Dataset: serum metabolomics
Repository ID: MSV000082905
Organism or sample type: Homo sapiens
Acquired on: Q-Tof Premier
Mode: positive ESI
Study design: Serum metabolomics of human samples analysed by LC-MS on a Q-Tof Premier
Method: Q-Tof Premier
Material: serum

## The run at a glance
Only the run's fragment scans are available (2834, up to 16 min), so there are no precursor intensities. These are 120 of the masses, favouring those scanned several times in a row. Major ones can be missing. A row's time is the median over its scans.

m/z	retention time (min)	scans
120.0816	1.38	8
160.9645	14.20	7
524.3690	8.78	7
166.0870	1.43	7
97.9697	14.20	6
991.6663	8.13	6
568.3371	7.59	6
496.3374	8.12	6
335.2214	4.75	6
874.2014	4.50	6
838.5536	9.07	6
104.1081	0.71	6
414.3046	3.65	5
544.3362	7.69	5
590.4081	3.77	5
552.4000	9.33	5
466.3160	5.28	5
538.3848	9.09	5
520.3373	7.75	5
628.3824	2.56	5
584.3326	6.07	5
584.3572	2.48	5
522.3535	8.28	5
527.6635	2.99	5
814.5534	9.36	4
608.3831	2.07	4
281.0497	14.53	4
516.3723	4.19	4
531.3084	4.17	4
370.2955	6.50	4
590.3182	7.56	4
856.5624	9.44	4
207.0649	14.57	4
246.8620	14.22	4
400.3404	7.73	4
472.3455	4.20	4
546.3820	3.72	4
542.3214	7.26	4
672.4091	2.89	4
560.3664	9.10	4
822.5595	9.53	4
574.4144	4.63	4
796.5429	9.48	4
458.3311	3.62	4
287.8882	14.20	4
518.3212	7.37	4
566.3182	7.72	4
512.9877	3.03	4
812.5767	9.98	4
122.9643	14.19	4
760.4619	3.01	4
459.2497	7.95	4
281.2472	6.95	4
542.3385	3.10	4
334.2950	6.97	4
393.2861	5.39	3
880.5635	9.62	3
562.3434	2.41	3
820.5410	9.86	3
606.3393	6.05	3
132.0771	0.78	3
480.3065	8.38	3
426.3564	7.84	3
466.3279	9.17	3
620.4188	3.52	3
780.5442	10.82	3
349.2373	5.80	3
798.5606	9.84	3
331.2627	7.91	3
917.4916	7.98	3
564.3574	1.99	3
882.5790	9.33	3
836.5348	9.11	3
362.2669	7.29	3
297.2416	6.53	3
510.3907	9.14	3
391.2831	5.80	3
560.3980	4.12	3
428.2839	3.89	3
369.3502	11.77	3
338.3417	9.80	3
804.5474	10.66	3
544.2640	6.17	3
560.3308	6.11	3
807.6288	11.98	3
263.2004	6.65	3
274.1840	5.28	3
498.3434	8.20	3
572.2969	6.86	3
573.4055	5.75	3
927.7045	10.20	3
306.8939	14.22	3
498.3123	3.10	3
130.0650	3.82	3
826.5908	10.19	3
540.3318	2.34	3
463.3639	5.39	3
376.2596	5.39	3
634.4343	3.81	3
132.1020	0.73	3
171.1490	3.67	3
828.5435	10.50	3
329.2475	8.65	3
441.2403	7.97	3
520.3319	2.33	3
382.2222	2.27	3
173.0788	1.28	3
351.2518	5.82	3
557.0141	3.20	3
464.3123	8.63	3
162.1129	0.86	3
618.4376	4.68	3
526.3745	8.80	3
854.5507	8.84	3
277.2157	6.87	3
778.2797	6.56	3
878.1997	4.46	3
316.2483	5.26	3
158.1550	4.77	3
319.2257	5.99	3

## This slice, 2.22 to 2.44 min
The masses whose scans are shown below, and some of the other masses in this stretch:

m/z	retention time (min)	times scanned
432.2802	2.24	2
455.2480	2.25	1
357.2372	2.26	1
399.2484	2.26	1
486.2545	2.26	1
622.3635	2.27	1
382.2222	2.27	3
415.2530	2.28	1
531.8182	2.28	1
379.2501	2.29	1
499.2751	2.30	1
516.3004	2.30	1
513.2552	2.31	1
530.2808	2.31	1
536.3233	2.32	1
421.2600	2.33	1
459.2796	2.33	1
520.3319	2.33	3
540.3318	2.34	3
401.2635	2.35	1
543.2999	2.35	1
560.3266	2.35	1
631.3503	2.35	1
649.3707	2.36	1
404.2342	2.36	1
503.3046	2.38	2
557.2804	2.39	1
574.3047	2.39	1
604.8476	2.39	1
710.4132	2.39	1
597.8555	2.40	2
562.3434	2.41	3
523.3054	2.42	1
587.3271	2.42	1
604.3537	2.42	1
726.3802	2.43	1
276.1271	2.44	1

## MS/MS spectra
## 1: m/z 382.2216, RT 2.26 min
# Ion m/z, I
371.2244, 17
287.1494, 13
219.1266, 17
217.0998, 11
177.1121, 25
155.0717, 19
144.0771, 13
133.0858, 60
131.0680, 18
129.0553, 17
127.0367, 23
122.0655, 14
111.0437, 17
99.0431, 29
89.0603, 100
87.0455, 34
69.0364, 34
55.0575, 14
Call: Small ions: 89.0603 C4H9O2+, 87.0455 C4H7O2+.

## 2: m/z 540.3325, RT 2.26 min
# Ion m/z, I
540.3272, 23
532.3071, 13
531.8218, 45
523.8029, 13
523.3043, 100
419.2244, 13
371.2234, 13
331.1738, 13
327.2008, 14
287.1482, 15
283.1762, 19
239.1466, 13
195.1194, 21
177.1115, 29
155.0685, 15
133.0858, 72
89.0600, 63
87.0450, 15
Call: Small ions: 89.0600 C4H9O2+, 87.0450 C4H7O2+.

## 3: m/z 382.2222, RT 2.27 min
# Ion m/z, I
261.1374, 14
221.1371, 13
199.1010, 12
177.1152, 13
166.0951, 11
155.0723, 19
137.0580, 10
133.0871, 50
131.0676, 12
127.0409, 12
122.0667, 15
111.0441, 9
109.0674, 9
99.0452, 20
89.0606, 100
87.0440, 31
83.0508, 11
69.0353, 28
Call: Small ions: 89.0606 C4H9O2+, 87.0440 C4H7O2+, 83.0508 C5H7O+.

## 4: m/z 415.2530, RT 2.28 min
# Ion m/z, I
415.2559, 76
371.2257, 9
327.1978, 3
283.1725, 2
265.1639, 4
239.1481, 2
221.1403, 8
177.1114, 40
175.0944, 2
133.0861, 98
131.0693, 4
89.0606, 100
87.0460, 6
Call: Nonaethylene glycol, C18H38O10, [M+H]+, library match (level 2). SMILES OCCOCCOCCOCCOCCOCCOCCOCCOCCO. Class: Organic oxygen compounds / Organooxygen compounds.
Annotated peaks: 89.0606 C4H9O2+ from *CCOCCO | 133.0861 C6H13O3+ from *CCOCCOCCO | 221.1403 C10H21O5+ from *CCOCCOCCOCCOCCO | 239.1481 C10H23O6+ from *OCCOCCOCCOCCOCCO | 265.1639 C12H25O6+ from *CCOCCOCCOCCOCCOCCO | 415.2559 C18H39O10+ precursor

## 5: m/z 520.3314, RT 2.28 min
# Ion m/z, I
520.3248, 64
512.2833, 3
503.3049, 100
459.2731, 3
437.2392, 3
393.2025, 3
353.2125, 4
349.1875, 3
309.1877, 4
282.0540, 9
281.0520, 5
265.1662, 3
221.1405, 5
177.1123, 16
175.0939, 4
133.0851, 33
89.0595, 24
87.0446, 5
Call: Small ions: 89.0595 C4H9O2+, 87.0446 C4H7O2+.

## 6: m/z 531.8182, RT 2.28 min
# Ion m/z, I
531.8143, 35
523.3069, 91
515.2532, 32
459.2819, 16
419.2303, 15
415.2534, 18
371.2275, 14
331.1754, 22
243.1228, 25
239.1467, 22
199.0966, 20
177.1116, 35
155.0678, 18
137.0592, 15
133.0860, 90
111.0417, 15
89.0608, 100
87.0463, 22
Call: Small ions: 89.0608 C4H9O2+.

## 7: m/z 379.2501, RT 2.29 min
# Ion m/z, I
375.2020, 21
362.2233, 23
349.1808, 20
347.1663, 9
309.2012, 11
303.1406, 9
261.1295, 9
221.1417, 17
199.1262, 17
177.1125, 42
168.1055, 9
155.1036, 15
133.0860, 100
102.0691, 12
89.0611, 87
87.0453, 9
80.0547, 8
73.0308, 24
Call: Tentative composition C22H35O5+. This scan alone may not settle the call.
Annotated peaks: 87.0453 C4H7O2+

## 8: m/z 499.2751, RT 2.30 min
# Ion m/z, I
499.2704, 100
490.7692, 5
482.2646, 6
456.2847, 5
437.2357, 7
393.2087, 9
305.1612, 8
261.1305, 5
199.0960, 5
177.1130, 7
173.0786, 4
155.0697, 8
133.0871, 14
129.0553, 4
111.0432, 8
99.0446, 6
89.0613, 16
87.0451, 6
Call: Small ions: 89.0613 C4H9O2+, 87.0451 C4H7O2+.

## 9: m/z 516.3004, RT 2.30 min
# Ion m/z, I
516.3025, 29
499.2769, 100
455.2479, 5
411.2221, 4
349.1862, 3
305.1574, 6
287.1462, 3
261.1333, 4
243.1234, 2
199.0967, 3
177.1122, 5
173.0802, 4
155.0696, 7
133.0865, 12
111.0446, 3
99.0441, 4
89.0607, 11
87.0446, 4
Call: [M+NH4]+ of C22H42O12; best candidate, uncertain: OCCOCCOCCOCCOC1COC2C(OCCOCCOCCOCCO)COC12.
Annotated peaks: 87.0446 C4H7O2+ | 89.0607 C4H9O2+ | 133.0865 C6H13O3+ | 155.0696 C8H11O3+ | 177.1122 C8H17O4+ | 261.1333 C12H21O6+ | 455.2479 C20H39O11+ | 499.2769 C22H43O12+ | 516.3025 C22H46NO12+ precursor
Chance of each structure for C22H42O12 [M+NH4]+: OCCOCCOCCOCCOC1COC2C(OCCOCCOCCOCCO)COC12: 0.56 | O=C(CCCCC(=O)OCCOCCOCCOCCO)OCCOCCOCCOCCO: 0.07 | other: 0.37

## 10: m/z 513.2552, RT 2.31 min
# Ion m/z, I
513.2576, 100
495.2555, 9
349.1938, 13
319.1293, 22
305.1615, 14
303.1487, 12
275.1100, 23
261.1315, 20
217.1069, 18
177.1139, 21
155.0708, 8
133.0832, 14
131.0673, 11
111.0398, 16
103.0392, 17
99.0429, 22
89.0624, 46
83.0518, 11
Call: Small ions: 103.0392 C4H7O3+.

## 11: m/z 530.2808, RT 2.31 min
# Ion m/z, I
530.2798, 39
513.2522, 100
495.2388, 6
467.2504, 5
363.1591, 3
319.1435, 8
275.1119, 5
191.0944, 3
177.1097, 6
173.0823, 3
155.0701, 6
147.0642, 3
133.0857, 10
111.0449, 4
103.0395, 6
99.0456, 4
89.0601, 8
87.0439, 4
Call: Small ions: 103.0395 C4H7O3+, 89.0601 C4H9O2+. Ranked ion formulas (unconfirmed): C28H40N3O7+, score 0.12.

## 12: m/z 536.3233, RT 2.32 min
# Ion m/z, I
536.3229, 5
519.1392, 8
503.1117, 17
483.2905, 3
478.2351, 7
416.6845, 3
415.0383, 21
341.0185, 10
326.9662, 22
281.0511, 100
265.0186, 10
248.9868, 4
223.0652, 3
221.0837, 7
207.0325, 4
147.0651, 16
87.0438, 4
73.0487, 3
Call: Likely siloxane background ion.

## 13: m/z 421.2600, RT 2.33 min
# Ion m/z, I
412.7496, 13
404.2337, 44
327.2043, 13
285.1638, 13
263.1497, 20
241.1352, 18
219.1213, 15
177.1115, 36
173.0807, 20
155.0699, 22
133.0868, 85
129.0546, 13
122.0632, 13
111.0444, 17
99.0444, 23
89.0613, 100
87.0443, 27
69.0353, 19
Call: Small ions: 89.0613 C4H9O2+, 87.0443 C4H7O2+.

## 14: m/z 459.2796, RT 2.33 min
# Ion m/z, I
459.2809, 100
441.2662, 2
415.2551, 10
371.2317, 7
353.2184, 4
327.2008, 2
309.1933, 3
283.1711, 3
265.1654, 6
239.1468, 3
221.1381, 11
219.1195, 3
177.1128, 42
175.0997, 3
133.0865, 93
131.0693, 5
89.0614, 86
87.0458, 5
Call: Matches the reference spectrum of decaethylene glycol. Formula C20H42O11, ion [M+H]+, structure OCCOCCOCCOCCOCCOCCOCCOCCOCCOCCO. Compound class: Organic oxygen compounds / Organooxygen compounds.
Annotated peaks: 87.0458 C4H7O2+ | 89.0614 C4H9O2+ from *CCOCCO | 133.0865 C6H13O3+ from *CCOCCOCCO | 177.1128 C8H17O4+ from *CCOCCOCCOCCO | 219.1195 C17H15+ | 221.1381 C10H21O5+ from *CCOCCOCCOCCOCCO | 265.1654 C12H25O6+ from *CCOCCOCCOCCOCCOCCO | 309.1933 C14H29O7+ from *CCOCCOCCOCCOCCOCCOCCO | 327.2008 C14H31O8+ from *OCCOCCOCCOCCOCCOCCOCCO | 353.2184 C16H33O8+ from *CCOCCOCCOCCOCCOCCOCCOCCO | 371.2317 C16H35O9+ from *OCCOCCOCCOCCOCCOCCOCCOCCO | 415.2551 C18H39O10+ | 459.2809 C20H43O11+ precursor

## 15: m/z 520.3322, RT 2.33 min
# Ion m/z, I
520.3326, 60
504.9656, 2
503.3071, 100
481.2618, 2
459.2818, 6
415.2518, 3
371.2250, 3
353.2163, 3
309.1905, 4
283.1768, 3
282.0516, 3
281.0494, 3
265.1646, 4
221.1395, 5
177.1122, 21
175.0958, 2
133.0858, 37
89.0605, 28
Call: Likely undecaethylene glycol, OCCOCCOCCOCCOCCOCCOCCOCCOCCOCCOCCO (C22H46O12, [M+NH4]+). Class: Organooxygen compounds.
Annotated peaks: 89.0605 C4H9O2+ from *CCOCCO | 133.0858 C6H13O3+ from *CCOCCOCCO | 177.1122 C8H17O4+ from *CCOCCOCCOCCO | 221.1395 C10H21O5+ from *CCOCCOCCOCCOCCO | 459.2818 C20H43O11+ from *OCCOCCOCCOCCOCCOCCOCCOCCOCCOCCO | 503.3071 C22H47O12+ | 520.3326 C22H50NO12+ precursor
Chance of each structure for C22H46O12 [M+NH4]+: undecaethylene glycol, OCCOCCOCCOCCOCCOCCOCCOCCOCCOCCOCCO: 0.84 | other: 0.16

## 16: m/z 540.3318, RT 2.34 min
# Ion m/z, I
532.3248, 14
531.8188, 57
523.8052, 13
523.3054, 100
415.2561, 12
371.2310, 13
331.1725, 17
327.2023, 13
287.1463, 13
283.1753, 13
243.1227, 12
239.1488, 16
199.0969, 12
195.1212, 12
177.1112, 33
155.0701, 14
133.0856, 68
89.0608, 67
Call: Small ions: 89.0608 C4H9O2+.

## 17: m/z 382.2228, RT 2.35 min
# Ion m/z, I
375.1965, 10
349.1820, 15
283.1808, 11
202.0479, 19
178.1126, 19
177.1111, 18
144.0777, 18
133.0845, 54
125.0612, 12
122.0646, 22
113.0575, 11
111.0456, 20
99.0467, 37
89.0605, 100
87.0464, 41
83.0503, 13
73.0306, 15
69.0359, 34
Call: Small ions: 125.0612 C7H9O2+, 111.0456 C6H7O2+, 89.0605 C4H9O2+.

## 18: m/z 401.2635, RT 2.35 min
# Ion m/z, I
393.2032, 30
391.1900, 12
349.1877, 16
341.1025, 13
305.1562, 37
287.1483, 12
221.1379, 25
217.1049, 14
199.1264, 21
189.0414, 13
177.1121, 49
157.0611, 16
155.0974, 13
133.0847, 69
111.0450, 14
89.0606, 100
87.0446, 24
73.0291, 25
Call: Small ions: 89.0606 C4H9O2+, 87.0446 C4H7O2+, 73.0291 C3H5O2+.

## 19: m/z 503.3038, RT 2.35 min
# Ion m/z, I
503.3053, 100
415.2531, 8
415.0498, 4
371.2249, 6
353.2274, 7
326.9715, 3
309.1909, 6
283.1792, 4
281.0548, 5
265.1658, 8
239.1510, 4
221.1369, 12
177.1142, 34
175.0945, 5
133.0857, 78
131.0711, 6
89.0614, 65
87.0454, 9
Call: Comes out with scan 15, and the two masses fit one molecule, C22H46O12, as [M+NH4]+ there and [M+H]+ here. Formula C22H46O12, ion [M+H]+. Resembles undecaethylene glycol (OCCOCCOCCOCCOCCOCCOCCOCCOCCOCCOCCO) but not peak for peak; possibly an isomer. Compound class: Organic oxygen compounds > Organooxygen compounds.
Annotated peaks: 87.0454 C4H7O2+ | 89.0614 C4H9O2+ | 131.0711 C6H11O3+ | 133.0857 C6H13O3+ | 177.1142 C8H17O4+ | 239.1510 C10H23O6+ | 265.1658 C12H25O6+ | 503.3053 C22H47O12+ precursor

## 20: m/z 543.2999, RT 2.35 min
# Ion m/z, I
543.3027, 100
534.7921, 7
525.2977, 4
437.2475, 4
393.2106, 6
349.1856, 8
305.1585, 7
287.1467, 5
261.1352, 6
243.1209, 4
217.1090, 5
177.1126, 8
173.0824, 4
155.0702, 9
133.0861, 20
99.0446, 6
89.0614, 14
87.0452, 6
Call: Ion C24H47O13+, likely [M+H]+ of C24H46O13; structure open.
Annotated peaks: 87.0452 C4H7O2+ | 89.0614 C4H9O2+ | 99.0446 C5H7O2+ | 133.0861 C6H13O3+ | 155.0702 C8H11O3+ | 173.0824 C8H13O4+ | 177.1126 C8H17O4+ | 217.1090 C10H17O5+ | 261.1352 C12H21O6+ | 287.1467 C21H19O+ | 305.1585 C14H25O7+ | 349.1856 C16H29O8+ | 393.2106 C18H33O9+ | 543.3027 C24H47O13+ precursor

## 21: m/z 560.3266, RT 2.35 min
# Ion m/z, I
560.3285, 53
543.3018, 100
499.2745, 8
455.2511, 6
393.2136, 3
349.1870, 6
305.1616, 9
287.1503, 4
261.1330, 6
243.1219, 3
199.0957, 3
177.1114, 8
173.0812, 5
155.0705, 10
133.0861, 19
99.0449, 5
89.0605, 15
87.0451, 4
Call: Comes out with scan 20, and the two masses fit one molecule, C24H46O13, as [M+H]+ there and [M+NH4]+ here. The ion is then C24H50NO13+.
Annotated peaks: 87.0451 C4H7O2+ | 89.0605 C4H9O2+ | 99.0449 C5H7O2+ | 133.0861 C6H13O3+ | 155.0705 C8H11O3+ | 173.0812 C8H13O4+ | 261.1330 C12H21O6+ | 287.1503 C14H23O6+ | 305.1616 C14H25O7+ | 455.2511 C20H39O11+ | 499.2745 C22H43O12+ | 543.3018 C24H47O13+ | 560.3285 C24H50NO13+ precursor

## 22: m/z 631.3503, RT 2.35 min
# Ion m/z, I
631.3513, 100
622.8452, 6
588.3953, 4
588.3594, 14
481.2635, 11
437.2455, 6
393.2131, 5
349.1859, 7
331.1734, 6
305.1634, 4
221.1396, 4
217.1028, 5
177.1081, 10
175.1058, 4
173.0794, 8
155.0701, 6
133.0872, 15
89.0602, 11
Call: Small ions: 89.0602 C4H9O2+.

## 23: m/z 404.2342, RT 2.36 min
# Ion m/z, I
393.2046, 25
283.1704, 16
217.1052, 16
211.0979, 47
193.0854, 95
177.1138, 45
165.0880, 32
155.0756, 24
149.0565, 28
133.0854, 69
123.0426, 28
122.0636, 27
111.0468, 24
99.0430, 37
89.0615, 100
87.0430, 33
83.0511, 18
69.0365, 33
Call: Small ions: 89.0615 C4H9O2+.

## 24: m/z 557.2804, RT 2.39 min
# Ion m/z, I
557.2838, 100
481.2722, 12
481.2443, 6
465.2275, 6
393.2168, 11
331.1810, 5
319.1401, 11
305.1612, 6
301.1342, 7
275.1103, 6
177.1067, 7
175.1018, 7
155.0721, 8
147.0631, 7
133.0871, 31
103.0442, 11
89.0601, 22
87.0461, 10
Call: Small ions: 89.0601 C4H9O2+.

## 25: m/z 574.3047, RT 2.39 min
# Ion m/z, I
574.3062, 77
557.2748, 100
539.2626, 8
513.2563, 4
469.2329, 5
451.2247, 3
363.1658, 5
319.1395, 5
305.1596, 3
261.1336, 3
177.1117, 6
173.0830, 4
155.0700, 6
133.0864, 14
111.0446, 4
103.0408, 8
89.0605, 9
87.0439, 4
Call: Small ions: 89.0605 C4H9O2+.

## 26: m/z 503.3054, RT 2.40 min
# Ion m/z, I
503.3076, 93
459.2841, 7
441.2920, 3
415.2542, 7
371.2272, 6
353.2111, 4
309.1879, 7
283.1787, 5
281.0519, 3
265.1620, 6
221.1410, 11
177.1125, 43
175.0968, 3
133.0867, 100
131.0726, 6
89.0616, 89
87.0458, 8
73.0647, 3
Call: Comes out with scan 15, and together they fit one molecule, C22H46O12, as [M+NH4]+ there and [M+H]+ here. undecaethylene glycol, OCCOCCOCCOCCOCCOCCOCCOCCOCCOCCOCCO; C22H46O12, [M+H]+. No standard was run. Class: Organooxygen compounds.
Annotated peaks: 87.0458 C4H7O2+ | 133.0867 C6H13O3+ from *CCOCCOCCO | 177.1125 C8H17O4+ from *CCOCCOCCOCCO | 221.1410 C10H21O5+ from *CCOCCOCCOCCOCCO | 265.1620 C19H21O+ | 283.1787 C12H27O7+ from *OCCOCCOCCOCCOCCOCCO | 371.2272 C16H35O9+ from *OCCOCCOCCOCCOCCOCCOCCOCCO | 415.2542 C18H39O10+ from *OCCOCCOCCOCCOCCOCCOCCOCCOCCO | 459.2841 C20H43O11+ | 503.3076 C22H47O12+ precursor
Chance of each structure for C22H46O12 [M+H]+: undecaethylene glycol, OCCOCCOCCOCCOCCOCCOCCOCCOCCOCCOCCO: 0.95 | other: 0.05

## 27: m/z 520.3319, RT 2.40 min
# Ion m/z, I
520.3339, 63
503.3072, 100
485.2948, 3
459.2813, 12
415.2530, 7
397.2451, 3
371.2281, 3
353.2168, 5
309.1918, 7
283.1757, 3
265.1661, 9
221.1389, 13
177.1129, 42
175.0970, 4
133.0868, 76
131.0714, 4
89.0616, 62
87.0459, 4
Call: Likely undecaethylene glycol, OCCOCCOCCOCCOCCOCCOCCOCCOCCOCCOCCO (C22H46O12, [M+NH4]+). Class: Organooxygen compounds.
Annotated peaks: 133.0868 C6H13O3+ from *CCOCCOCCO | 175.0970 C8H15O4+ | 177.1129 C8H17O4+ from *CCOCCOCCOCCO | 221.1389 C10H21O5+ from *CCOCCOCCOCCOCCO | 265.1661 C12H25O6+ from *CCOCCOCCOCCOCCOCCO | 415.2530 C18H39O10+ from *OCCOCCOCCOCCOCCOCCOCCOCCOCCO | 459.2813 C20H43O11+ from *OCCOCCOCCOCCOCCOCCOCCOCCOCCOCCO | 503.3072 C22H47O12+ | 520.3339 C22H50NO12+ precursor
Chance of each structure for C22H46O12 [M+NH4]+: undecaethylene glycol, OCCOCCOCCOCCOCCOCCOCCOCCOCCOCCOCCO: 0.84 | other: 0.16

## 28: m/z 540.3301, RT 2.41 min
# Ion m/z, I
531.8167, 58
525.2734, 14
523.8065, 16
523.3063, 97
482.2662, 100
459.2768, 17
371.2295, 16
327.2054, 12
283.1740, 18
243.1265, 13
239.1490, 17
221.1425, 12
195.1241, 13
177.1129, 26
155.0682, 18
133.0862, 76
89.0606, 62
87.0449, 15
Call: Precursor loses NH3 to 523.3063. Small ions: 89.0606 C4H9O2+, 87.0449 C4H7O2+.

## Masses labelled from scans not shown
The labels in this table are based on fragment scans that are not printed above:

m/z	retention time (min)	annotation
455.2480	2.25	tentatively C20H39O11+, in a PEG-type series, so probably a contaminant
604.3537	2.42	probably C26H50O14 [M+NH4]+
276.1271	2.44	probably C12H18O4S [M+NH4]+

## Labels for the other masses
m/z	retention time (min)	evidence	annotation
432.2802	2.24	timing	probably [M+NH4]+ of the molecule that gives 415.2530 (putatively Nonaethylene glycol), usually a lab contaminant
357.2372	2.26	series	probably a PEG-type polymer or detergent, in a series 44.026 Da apart in neutral mass
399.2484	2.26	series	probably a PEG-type polymer or detergent, in a series 44.026 Da apart in neutral mass
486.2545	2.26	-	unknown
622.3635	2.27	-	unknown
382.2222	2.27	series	probably a PEG-type polymer or detergent, in a series 44.026 Da apart in neutral mass
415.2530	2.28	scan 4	putatively Nonaethylene glycol, C18H38O10 [M+H]+, usually a lab contaminant
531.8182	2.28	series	probably a PEG-type polymer or detergent, in a series 44.026 Da apart in neutral mass
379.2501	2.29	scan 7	tentatively C22H35O5+, in a PEG-type series, so probably a contaminant
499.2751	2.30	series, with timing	probably [M+H]+ of the molecule that gives 516.3004 (tentatively OCCOCCOCCOCCOC1COC2C(OCCOCCOCCOCCO)COC12), usually a lab contaminant
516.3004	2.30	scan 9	tentatively OCCOCCOCCOCCOC1COC2C(OCCOCCOCCOCCO)COC12, C22H42O12 [M+NH4]+, usually a lab contaminant
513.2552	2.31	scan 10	unknown
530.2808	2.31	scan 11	unknown
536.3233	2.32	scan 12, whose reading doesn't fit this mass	unknown
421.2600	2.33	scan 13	unknown
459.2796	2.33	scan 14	putatively decaethylene glycol, C20H42O11 [M+H]+, usually a lab contaminant
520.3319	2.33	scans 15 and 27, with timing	probably [M+NH4]+ of the molecule that gives 503.3046 (undecaethylene glycol), usually a lab contaminant
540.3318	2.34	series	probably a PEG-type polymer or detergent, in a series 44.026 Da apart in neutral mass
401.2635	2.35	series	probably a PEG-type polymer or detergent, in a series 44.026 Da apart in neutral mass
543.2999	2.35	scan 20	probably C24H46O13 [M+H]+, in a PEG-type series, so probably a contaminant
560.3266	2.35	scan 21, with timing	probably [M+NH4]+ of the molecule that gives 543.2999 (C24H46O13), in a PEG-type series, so probably a contaminant
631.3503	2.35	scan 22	unknown
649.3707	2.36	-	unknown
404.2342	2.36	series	probably a PEG-type polymer or detergent, in a series 44.026 Da apart in neutral mass
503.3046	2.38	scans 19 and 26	undecaethylene glycol, C22H46O12 [M+H]+, usually a lab contaminant
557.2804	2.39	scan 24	unknown
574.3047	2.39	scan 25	unknown
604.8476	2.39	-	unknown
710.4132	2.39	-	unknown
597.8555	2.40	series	probably a PEG-type polymer or detergent, in a series 44.026 Da apart in neutral mass
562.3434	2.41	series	probably a PEG-type polymer or detergent, in a series 44.026 Da apart in neutral mass
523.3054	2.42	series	probably a PEG-type polymer or detergent, in a series 44.026 Da apart in neutral mass
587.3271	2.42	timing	probably [M+H]+ of the molecule that gives 604.3537 (C26H50O14)
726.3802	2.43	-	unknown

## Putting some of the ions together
- At 2.28 min, 2 masses probably come from one molecule, putatively Nonaethylene glycol (C18H38O10), usually a lab contaminant: 415.2530 [M+H]+ and 432.2802 [M+NH4]+.
- At 2.30 min, 2 masses probably come from one molecule, tentatively OCCOCCOCCOCCOC1COC2C(OCCOCCOCCOCCO)COC12 (C22H42O12), usually a lab contaminant: 516.3004 [M+NH4]+ and 499.2751 [M+H]+.
- At 2.35 min, 2 masses probably come from one molecule, C24H46O13, in a PEG-type series, so probably a contaminant: 543.2999 [M+H]+ and 560.3266 [M+NH4]+.
- At 2.38 min, 2 masses probably come from one molecule, undecaethylene glycol (C22H46O12), usually a lab contaminant: 503.3046 [M+H]+ and 520.3319 [M+NH4]+.
- At 2.42 min, 2 masses probably come from one molecule, C26H50O14: 604.3537 [M+NH4]+ and 587.3271 [M+H]+.